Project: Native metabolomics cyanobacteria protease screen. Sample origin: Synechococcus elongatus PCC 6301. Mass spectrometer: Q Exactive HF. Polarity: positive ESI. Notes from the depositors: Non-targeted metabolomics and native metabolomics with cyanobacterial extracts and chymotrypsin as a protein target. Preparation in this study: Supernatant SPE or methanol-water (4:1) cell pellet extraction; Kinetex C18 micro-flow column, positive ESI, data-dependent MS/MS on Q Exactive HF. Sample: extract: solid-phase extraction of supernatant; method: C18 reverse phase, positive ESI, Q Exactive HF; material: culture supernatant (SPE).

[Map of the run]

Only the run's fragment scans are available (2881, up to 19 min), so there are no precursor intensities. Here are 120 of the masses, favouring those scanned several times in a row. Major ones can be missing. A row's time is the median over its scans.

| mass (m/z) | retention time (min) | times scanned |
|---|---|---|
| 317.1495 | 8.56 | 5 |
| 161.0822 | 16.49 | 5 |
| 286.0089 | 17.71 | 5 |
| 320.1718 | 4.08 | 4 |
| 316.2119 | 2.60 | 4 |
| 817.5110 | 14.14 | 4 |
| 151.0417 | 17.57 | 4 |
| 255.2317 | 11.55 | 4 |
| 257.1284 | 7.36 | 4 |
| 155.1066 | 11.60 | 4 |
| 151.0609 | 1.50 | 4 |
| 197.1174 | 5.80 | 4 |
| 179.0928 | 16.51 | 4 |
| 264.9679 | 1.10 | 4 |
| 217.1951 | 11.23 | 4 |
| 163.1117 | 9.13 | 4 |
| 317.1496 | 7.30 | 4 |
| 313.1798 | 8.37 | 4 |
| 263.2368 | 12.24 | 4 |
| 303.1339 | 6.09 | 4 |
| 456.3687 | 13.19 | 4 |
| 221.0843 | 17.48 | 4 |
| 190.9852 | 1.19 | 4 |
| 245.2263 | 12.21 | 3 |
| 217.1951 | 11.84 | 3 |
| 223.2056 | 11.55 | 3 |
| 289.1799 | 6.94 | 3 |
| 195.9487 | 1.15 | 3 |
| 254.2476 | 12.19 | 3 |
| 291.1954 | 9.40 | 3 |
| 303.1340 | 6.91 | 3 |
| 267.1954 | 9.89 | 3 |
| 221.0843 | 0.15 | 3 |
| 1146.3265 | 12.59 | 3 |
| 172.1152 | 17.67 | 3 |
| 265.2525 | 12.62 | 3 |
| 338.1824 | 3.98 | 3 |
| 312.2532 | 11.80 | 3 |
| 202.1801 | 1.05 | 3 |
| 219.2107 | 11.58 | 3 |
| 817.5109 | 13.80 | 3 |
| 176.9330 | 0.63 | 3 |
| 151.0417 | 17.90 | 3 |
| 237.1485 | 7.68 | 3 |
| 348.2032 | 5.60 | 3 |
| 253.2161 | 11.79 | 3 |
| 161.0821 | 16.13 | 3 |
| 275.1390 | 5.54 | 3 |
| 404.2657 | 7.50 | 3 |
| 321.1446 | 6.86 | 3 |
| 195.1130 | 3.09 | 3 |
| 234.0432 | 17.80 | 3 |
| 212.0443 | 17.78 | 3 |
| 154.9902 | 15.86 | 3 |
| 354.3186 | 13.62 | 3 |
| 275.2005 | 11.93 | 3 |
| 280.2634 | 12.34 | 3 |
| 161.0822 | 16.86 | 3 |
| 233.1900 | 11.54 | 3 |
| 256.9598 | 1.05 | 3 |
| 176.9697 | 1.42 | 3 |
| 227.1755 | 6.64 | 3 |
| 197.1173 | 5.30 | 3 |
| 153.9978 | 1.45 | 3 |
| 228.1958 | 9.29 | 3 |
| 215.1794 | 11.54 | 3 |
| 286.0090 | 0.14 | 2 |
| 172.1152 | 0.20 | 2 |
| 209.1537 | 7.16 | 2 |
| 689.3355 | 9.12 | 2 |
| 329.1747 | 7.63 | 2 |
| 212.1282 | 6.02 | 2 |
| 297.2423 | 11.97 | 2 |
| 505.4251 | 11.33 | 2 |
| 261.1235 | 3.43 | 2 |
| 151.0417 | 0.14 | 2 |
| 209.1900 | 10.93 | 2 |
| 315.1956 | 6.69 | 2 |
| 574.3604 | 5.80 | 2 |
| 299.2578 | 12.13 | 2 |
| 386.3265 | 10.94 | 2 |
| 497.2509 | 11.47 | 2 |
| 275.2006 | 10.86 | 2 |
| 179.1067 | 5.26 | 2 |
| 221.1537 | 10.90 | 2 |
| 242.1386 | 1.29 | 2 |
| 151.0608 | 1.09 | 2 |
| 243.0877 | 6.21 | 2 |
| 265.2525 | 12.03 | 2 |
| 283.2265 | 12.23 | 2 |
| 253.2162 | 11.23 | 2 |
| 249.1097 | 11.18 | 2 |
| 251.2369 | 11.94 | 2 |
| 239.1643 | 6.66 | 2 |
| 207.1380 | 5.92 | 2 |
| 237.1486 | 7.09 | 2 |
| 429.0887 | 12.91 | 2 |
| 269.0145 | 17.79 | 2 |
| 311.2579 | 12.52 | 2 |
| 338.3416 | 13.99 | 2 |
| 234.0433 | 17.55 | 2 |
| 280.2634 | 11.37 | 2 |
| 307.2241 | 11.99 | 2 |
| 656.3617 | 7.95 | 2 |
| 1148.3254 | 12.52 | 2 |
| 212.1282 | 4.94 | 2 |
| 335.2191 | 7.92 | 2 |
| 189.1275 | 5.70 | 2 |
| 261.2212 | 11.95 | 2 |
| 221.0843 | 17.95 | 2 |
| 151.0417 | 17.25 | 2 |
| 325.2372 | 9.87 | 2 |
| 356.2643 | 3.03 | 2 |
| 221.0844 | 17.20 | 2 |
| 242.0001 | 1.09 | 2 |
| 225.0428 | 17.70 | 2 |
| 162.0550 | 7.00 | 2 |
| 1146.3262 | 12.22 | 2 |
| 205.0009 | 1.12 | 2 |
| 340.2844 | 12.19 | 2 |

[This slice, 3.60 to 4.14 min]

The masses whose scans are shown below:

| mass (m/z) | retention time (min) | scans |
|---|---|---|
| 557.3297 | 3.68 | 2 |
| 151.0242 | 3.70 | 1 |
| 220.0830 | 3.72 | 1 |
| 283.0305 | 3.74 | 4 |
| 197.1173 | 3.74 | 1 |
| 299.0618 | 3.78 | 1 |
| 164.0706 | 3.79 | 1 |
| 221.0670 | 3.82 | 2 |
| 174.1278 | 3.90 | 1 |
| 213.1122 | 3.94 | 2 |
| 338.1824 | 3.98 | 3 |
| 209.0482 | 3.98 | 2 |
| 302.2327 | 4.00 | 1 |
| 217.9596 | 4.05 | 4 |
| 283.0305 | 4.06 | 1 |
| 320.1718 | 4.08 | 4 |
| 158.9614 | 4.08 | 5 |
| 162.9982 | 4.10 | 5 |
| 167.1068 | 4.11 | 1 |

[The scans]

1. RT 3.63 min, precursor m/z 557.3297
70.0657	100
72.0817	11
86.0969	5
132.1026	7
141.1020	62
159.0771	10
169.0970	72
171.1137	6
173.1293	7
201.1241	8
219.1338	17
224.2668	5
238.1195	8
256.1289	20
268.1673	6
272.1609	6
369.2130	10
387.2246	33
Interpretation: Ion C25H45N6O8+, likely [M+H]+ of C25H44N6O8; structure open.
Peak formulas, by exact mass: 70.0657 C4H8N+; 72.0817 C4H10N+; 86.0969 C5H12N+; 132.1026 C6H14NO2+; 141.1020 C7H13N2O+; 159.0771 C6H11N2O3+; 169.0970 C8H13N2O2+; 171.1137 C8H15N2O2+; 173.1293 C8H17N2O2+; 201.1241 C9H17N2O3+; 219.1338 C9H19N2O4+; 238.1195 C11H16N3O3+; 272.1609 C12H22N3O4+; 387.2246 C17H31N4O6+

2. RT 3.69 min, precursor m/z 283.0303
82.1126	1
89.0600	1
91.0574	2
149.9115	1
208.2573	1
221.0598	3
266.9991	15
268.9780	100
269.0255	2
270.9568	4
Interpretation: Reads as inorganic or metal-containing ion.

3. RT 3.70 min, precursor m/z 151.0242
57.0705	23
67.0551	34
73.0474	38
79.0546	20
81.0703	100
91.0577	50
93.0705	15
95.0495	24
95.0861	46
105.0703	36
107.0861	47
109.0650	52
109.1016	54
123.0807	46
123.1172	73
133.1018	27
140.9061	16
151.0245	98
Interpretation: Unknown.

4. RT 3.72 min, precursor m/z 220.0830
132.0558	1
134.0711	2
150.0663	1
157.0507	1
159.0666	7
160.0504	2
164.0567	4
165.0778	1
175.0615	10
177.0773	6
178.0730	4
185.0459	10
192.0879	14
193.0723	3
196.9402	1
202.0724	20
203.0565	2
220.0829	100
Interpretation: [M+H]+ of C9H9N5O2; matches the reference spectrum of CCC(=O)c1cnc2[nH]c(N)nc(=O)c2n1. Regioisomers cannot be ruled out by MS2.
Peak formulas, by exact mass: 132.0558 C7H6N3+; 134.0711 C7H8N3+; 150.0663 C7H8N3O+; 157.0507 C8H5N4+; 159.0666 C8H7N4+; 160.0504 C8H6N3O+; 164.0567 C6H6N5O+ from *c1cnc2[nH]c(N)nc(=O)c2n1; 165.0778 C7H9N4O+; 175.0615 C8H7N4O+; 177.0773 C8H9N4O+; 178.0730 C7H8N5O+; 185.0459 C9H5N4O+; 192.0879 C8H10N5O+; 193.0723 C8H9N4O2+; 202.0724 C9H8N5O+; 203.0565 C9H7N4O2+; 220.0829 precursor

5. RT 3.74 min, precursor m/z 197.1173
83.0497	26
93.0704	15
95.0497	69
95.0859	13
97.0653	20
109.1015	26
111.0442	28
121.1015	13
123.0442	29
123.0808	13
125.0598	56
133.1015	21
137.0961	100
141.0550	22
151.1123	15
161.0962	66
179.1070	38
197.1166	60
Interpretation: Level 3: related to the [M+H-H2O]+ ion of Dihydrojasmonic Acid, CCCCCC1C(=O)CCC1CC(=O)O, with +O -CH2 (+1.9793 Da). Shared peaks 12, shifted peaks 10. That gives C11H17O3+. The scaffold is a hypothesis.
Peak formulas, by exact mass: 83.0497 C5H7O+; 93.0704 C7H9+; 95.0497 C6H7O+; 95.0859 C7H11+; 97.0653 C6H9O+; 109.1015 C8H13+; 111.0442 C6H7O2+; 121.1015 C9H13+; 123.0442 C7H7O2+; 123.0808 C8H11O+; 125.0598 C7H9O2+; 133.1015 C10H13+; 137.0961 C9H13O+; 141.0550 C7H9O3+; 151.1123 C10H15O+; 161.0962 C11H13O+; 179.1070 C11H15O2+; 197.1166 precursor

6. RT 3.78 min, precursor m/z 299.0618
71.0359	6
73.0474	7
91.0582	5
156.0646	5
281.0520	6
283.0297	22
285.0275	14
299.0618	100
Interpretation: Reads as metal adduct ion.

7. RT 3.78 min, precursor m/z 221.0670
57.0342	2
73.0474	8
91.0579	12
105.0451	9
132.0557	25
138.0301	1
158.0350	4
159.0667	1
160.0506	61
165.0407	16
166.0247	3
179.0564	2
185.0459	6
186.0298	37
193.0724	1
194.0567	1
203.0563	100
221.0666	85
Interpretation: Level 2: 6-propionylpteridine-2,4(1H,3H)-dione | C9H8N4O3 | [M+H]+ | CCC(=O)c1cnc2[nH]c(=O)[nH]c(=O)c2n1. Belongs to Organoheterocyclic compounds > Pteridines and derivatives.
Peak formulas, by exact mass: 57.0342 C3H5O+; 105.0451 C6H5N2+; 132.0557 C7H6N3+; 138.0301 C5H4N3O2+; 159.0667 C8H7N4+; 160.0506 C8H6N3O+; 165.0407 C6H5N4O2+ from *c1cnc2[nH]c(=O)[nH]c(=O)c2n1; 166.0247 C6H4N3O3+; 179.0564 C7H7N4O2+; 185.0459 C9H5N4O+; 193.0724 C8H9N4O2+; 194.0567 C8H8N3O3+; 203.0563 C9H7N4O2+; 221.0666 precursor

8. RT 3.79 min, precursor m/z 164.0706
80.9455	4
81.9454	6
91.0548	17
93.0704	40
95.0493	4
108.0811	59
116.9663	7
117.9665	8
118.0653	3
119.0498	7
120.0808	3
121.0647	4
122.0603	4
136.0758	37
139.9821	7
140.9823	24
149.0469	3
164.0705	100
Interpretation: Ion formula C9H10NO2+; adduct and structure open.
Peak formulas, by exact mass: 91.0548 C7H7+; 93.0704 C7H9+; 95.0493 C6H7O+; 108.0811 C7H10N+; 118.0653 C8H8N+; 119.0498 C8H7O+; 120.0808 C8H10N+; 121.0647 C8H9O+; 122.0603 C7H8NO+; 136.0758 C8H10NO+; 164.0705 precursor

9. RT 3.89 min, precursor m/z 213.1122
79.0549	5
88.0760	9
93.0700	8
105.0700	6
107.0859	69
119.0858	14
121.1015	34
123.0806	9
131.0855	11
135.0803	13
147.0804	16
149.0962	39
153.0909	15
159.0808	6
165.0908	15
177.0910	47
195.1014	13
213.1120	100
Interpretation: Ion C11H17O4+, likely [M+H]+ of C11H16O4; structure open.
Peak formulas, by exact mass: 79.0549 C6H7+; 93.0700 C7H9+; 105.0700 C8H9+; 107.0859 C8H11+; 119.0858 C9H11+; 121.1015 C9H13+; 123.0806 C8H11O+; 131.0855 C10H11+; 135.0803 C9H11O+; 147.0804 C10H11O+; 149.0962 C10H13O+; 153.0909 C9H13O2+; 159.0808 C11H11O+; 165.0908 C10H13O2+; 177.0910 C11H13O2+; 195.1014 C11H15O3+; 213.1120 precursor

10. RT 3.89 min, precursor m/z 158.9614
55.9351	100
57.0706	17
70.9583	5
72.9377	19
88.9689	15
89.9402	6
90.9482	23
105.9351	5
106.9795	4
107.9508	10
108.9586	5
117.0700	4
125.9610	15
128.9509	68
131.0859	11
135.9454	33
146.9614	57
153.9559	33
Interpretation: Reads as salt cluster ion.

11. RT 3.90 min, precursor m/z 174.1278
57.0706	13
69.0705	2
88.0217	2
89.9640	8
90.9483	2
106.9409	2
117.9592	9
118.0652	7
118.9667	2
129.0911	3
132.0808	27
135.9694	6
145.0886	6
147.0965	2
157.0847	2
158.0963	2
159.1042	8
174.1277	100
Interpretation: [M+H]+ of C12H15N; best candidate, uncertain: 2,2,4-Trimethyl-1,2-dihydroquinoline, CC1=CC(C)(C)Nc2ccccc21.
Peak formulas, by exact mass: 57.0706 C4H9+; 69.0705 C5H9+; 118.0652 C8H8N+; 132.0808 C9H10N+; 145.0886 C10H11N+•; 158.0963 C11H12N+; 159.1042 C11H13N+•; 174.1277 precursor
Candidates for C12H15N [M+H]+, with the chance of each: 2,2,4-Trimethyl-1,2-dihydroquinoline, CC1=CC(C)(C)Nc2ccccc21 0.63; 3-tert-butyl-1H-indole, CC(C)(C)c1c[nH]c2ccccc12 0.06; 2-tert-butyl-3H-indole, CC(C)(C)C1=Nc2ccccc2C1 0.04; other 0.27

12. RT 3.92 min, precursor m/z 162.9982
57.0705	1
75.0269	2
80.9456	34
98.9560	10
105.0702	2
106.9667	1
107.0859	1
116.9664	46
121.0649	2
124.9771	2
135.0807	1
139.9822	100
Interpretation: Reads as inorganic or metal-containing ion.

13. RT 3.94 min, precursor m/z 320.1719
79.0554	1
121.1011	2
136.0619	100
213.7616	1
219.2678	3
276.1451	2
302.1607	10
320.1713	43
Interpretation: Ion C15H22N5O3+, likely [M+H]+ of C15H21N5O3; structure open. Likely class: Imidazopyrimidines.
Peak formulas, by exact mass: 136.0619 C5H6N5+; 320.1713 precursor
Candidates for C15H21N5O3 [M+H]+, with the chance of each: O=C(O)CCCCCCCCC(=O)Nc1ncnc2nc[nH]c12 (in silico) 0.14; other 0.86

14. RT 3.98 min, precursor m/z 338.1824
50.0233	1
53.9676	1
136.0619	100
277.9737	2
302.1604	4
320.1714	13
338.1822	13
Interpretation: Ion C15H24N5O4+, likely [M+H]+ of C15H23N5O4; structure open.
Peak formulas, by exact mass: 136.0619 C5H6N5+; 338.1822 precursor

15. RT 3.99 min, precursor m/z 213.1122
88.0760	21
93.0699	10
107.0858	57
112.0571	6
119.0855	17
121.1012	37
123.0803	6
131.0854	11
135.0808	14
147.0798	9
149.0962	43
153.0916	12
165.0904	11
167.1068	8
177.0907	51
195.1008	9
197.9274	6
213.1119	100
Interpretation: Ion C11H17O4+, likely [M+H]+ of C11H16O4; structure open.
Peak formulas, by exact mass: 93.0699 C7H9+; 107.0858 C8H11+; 119.0855 C9H11+; 121.1012 C9H13+; 123.0803 C8H11O+; 131.0854 C10H11+; 135.0808 C9H11O+; 149.0962 C10H13O+; 153.0916 C9H13O2+; 167.1068 C10H15O2+; 177.0907 C11H13O2+; 213.1119 precursor

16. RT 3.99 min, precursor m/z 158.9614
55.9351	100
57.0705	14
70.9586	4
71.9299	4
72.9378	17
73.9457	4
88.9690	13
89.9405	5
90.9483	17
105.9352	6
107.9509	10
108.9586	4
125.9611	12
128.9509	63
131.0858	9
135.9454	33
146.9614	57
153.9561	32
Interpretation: Reads as salt cluster ion.

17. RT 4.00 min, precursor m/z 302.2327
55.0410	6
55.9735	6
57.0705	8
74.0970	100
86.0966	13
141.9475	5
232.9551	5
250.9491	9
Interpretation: Ion formula C16H32NO4+; adduct and structure open.
Peak formulas, by exact mass: 57.0705 C4H9+; 74.0970 C4H12N+; 86.0966 C5H12N+

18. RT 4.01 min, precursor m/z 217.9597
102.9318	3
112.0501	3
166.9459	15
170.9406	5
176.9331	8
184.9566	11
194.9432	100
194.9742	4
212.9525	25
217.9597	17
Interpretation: Reads as inorganic or metal-containing ion.

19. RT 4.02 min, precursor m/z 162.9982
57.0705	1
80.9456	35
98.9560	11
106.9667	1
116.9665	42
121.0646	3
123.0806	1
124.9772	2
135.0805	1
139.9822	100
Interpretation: Reads as inorganic or metal-containing ion.

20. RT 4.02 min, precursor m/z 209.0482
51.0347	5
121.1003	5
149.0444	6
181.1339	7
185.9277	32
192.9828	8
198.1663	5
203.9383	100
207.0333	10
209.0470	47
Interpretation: Reads as inorganic or metal-containing ion.

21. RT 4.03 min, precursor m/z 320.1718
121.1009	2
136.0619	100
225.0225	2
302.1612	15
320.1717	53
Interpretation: Ion C15H22N5O3+, likely [M+H]+ of C15H21N5O3; structure open. Likely class: Imidazopyrimidines.
Peak formulas, by exact mass: 136.0619 C5H6N5+; 302.1612 C15H20N5O2+; 320.1717 precursor
Candidates for C15H21N5O3 [M+H]+, with the chance of each: O=C(O)CCCCCCCCC(=O)Nc1ncnc2nc[nH]c12 (in silico) 0.14; other 0.86

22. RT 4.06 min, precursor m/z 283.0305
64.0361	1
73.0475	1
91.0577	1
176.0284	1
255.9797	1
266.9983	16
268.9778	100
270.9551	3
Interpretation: Reads as inorganic or metal-containing ion.

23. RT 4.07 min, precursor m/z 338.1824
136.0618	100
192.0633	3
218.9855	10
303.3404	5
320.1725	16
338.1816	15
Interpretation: Ion C15H24N5O4+, likely [M+H]+ of C15H23N5O4; structure open.
Peak formulas, by exact mass: 320.1725 C15H22N5O3+; 338.1816 precursor
Candidates for C15H23N5O4 [M+H]+, with the chance of each: CCCCCC1(n2cnc3c(N)ncnc32)OC(CO)C(O)C1O 0.12; CCCCCOC1C(O)C(CO)OC1n1cnc2c(N)ncnc21 0.06; other 0.82

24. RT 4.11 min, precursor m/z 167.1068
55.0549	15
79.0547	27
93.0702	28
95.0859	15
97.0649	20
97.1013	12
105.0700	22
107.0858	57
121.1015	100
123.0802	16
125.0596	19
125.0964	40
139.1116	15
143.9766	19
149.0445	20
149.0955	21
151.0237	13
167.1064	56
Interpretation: Ion C10H15O2+, likely [M+H]+ of C10H14O2; structure open.
Peak formulas, by exact mass: 55.0549 C4H7+; 79.0547 C6H7+; 93.0702 C7H9+; 95.0859 C7H11+; 97.0649 C6H9O+; 97.1013 C7H13+; 105.0700 C8H9+; 107.0858 C8H11+; 121.1015 C9H13+; 123.0802 C8H11O+; 125.0596 C7H9O2+; 125.0964 C8H13O+; 139.1116 C9H15O+; 167.1064 precursor

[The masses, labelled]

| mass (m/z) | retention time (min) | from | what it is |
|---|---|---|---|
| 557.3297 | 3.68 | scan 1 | probably C25H44N6O8 [M+H]+ |
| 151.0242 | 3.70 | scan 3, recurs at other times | unknown (perhaps background, or a peak's tail) |
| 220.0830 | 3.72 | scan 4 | putatively CCC(=O)c1cnc2[nH]c(N)nc(=O)c2n1, C9H9N5O2 [M+H]+ |
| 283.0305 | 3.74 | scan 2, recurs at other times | probably an inorganic or metal-containing ion (perhaps background, or a peak's tail) |
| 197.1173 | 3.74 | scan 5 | C11H17O3+ |
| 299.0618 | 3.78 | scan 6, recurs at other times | probably a metal adduct ion (perhaps background, or a peak's tail) |
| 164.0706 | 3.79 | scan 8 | C9H10NO2+ |
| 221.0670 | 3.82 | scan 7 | putatively 6-propionylpteridine-2,4(1H,3H)-dione, C9H8N4O3 [M+H]+ |
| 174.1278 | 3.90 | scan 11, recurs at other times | tentatively 2,2,4-Trimethyl-1,2-dihydroquinoline, C12H15N [M+H]+, usually a lab contaminant (perhaps background, or a peak's tail) |
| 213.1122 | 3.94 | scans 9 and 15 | probably C11H16O4 [M+H]+ |
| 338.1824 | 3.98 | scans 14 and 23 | probably C15H23N5O4 [M+H]+ |
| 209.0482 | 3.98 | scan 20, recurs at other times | probably an inorganic or metal-containing ion (perhaps background, or a peak's tail) |
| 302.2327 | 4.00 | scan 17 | C16H32NO4+ |
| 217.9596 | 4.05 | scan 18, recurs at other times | probably an inorganic or metal-containing ion (perhaps background, or a peak's tail) |
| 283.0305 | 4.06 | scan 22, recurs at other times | probably an inorganic or metal-containing ion (perhaps background, or a peak's tail) |
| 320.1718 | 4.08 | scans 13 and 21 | probably C15H21N5O3 [M+H]+ |
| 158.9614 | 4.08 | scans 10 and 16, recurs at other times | probably a salt cluster ion (perhaps background, or a peak's tail) |
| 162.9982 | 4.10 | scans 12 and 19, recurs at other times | probably an inorganic or metal-containing ion (perhaps background, or a peak's tail) |
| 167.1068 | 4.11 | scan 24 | probably C10H14O2 [M+H]+ |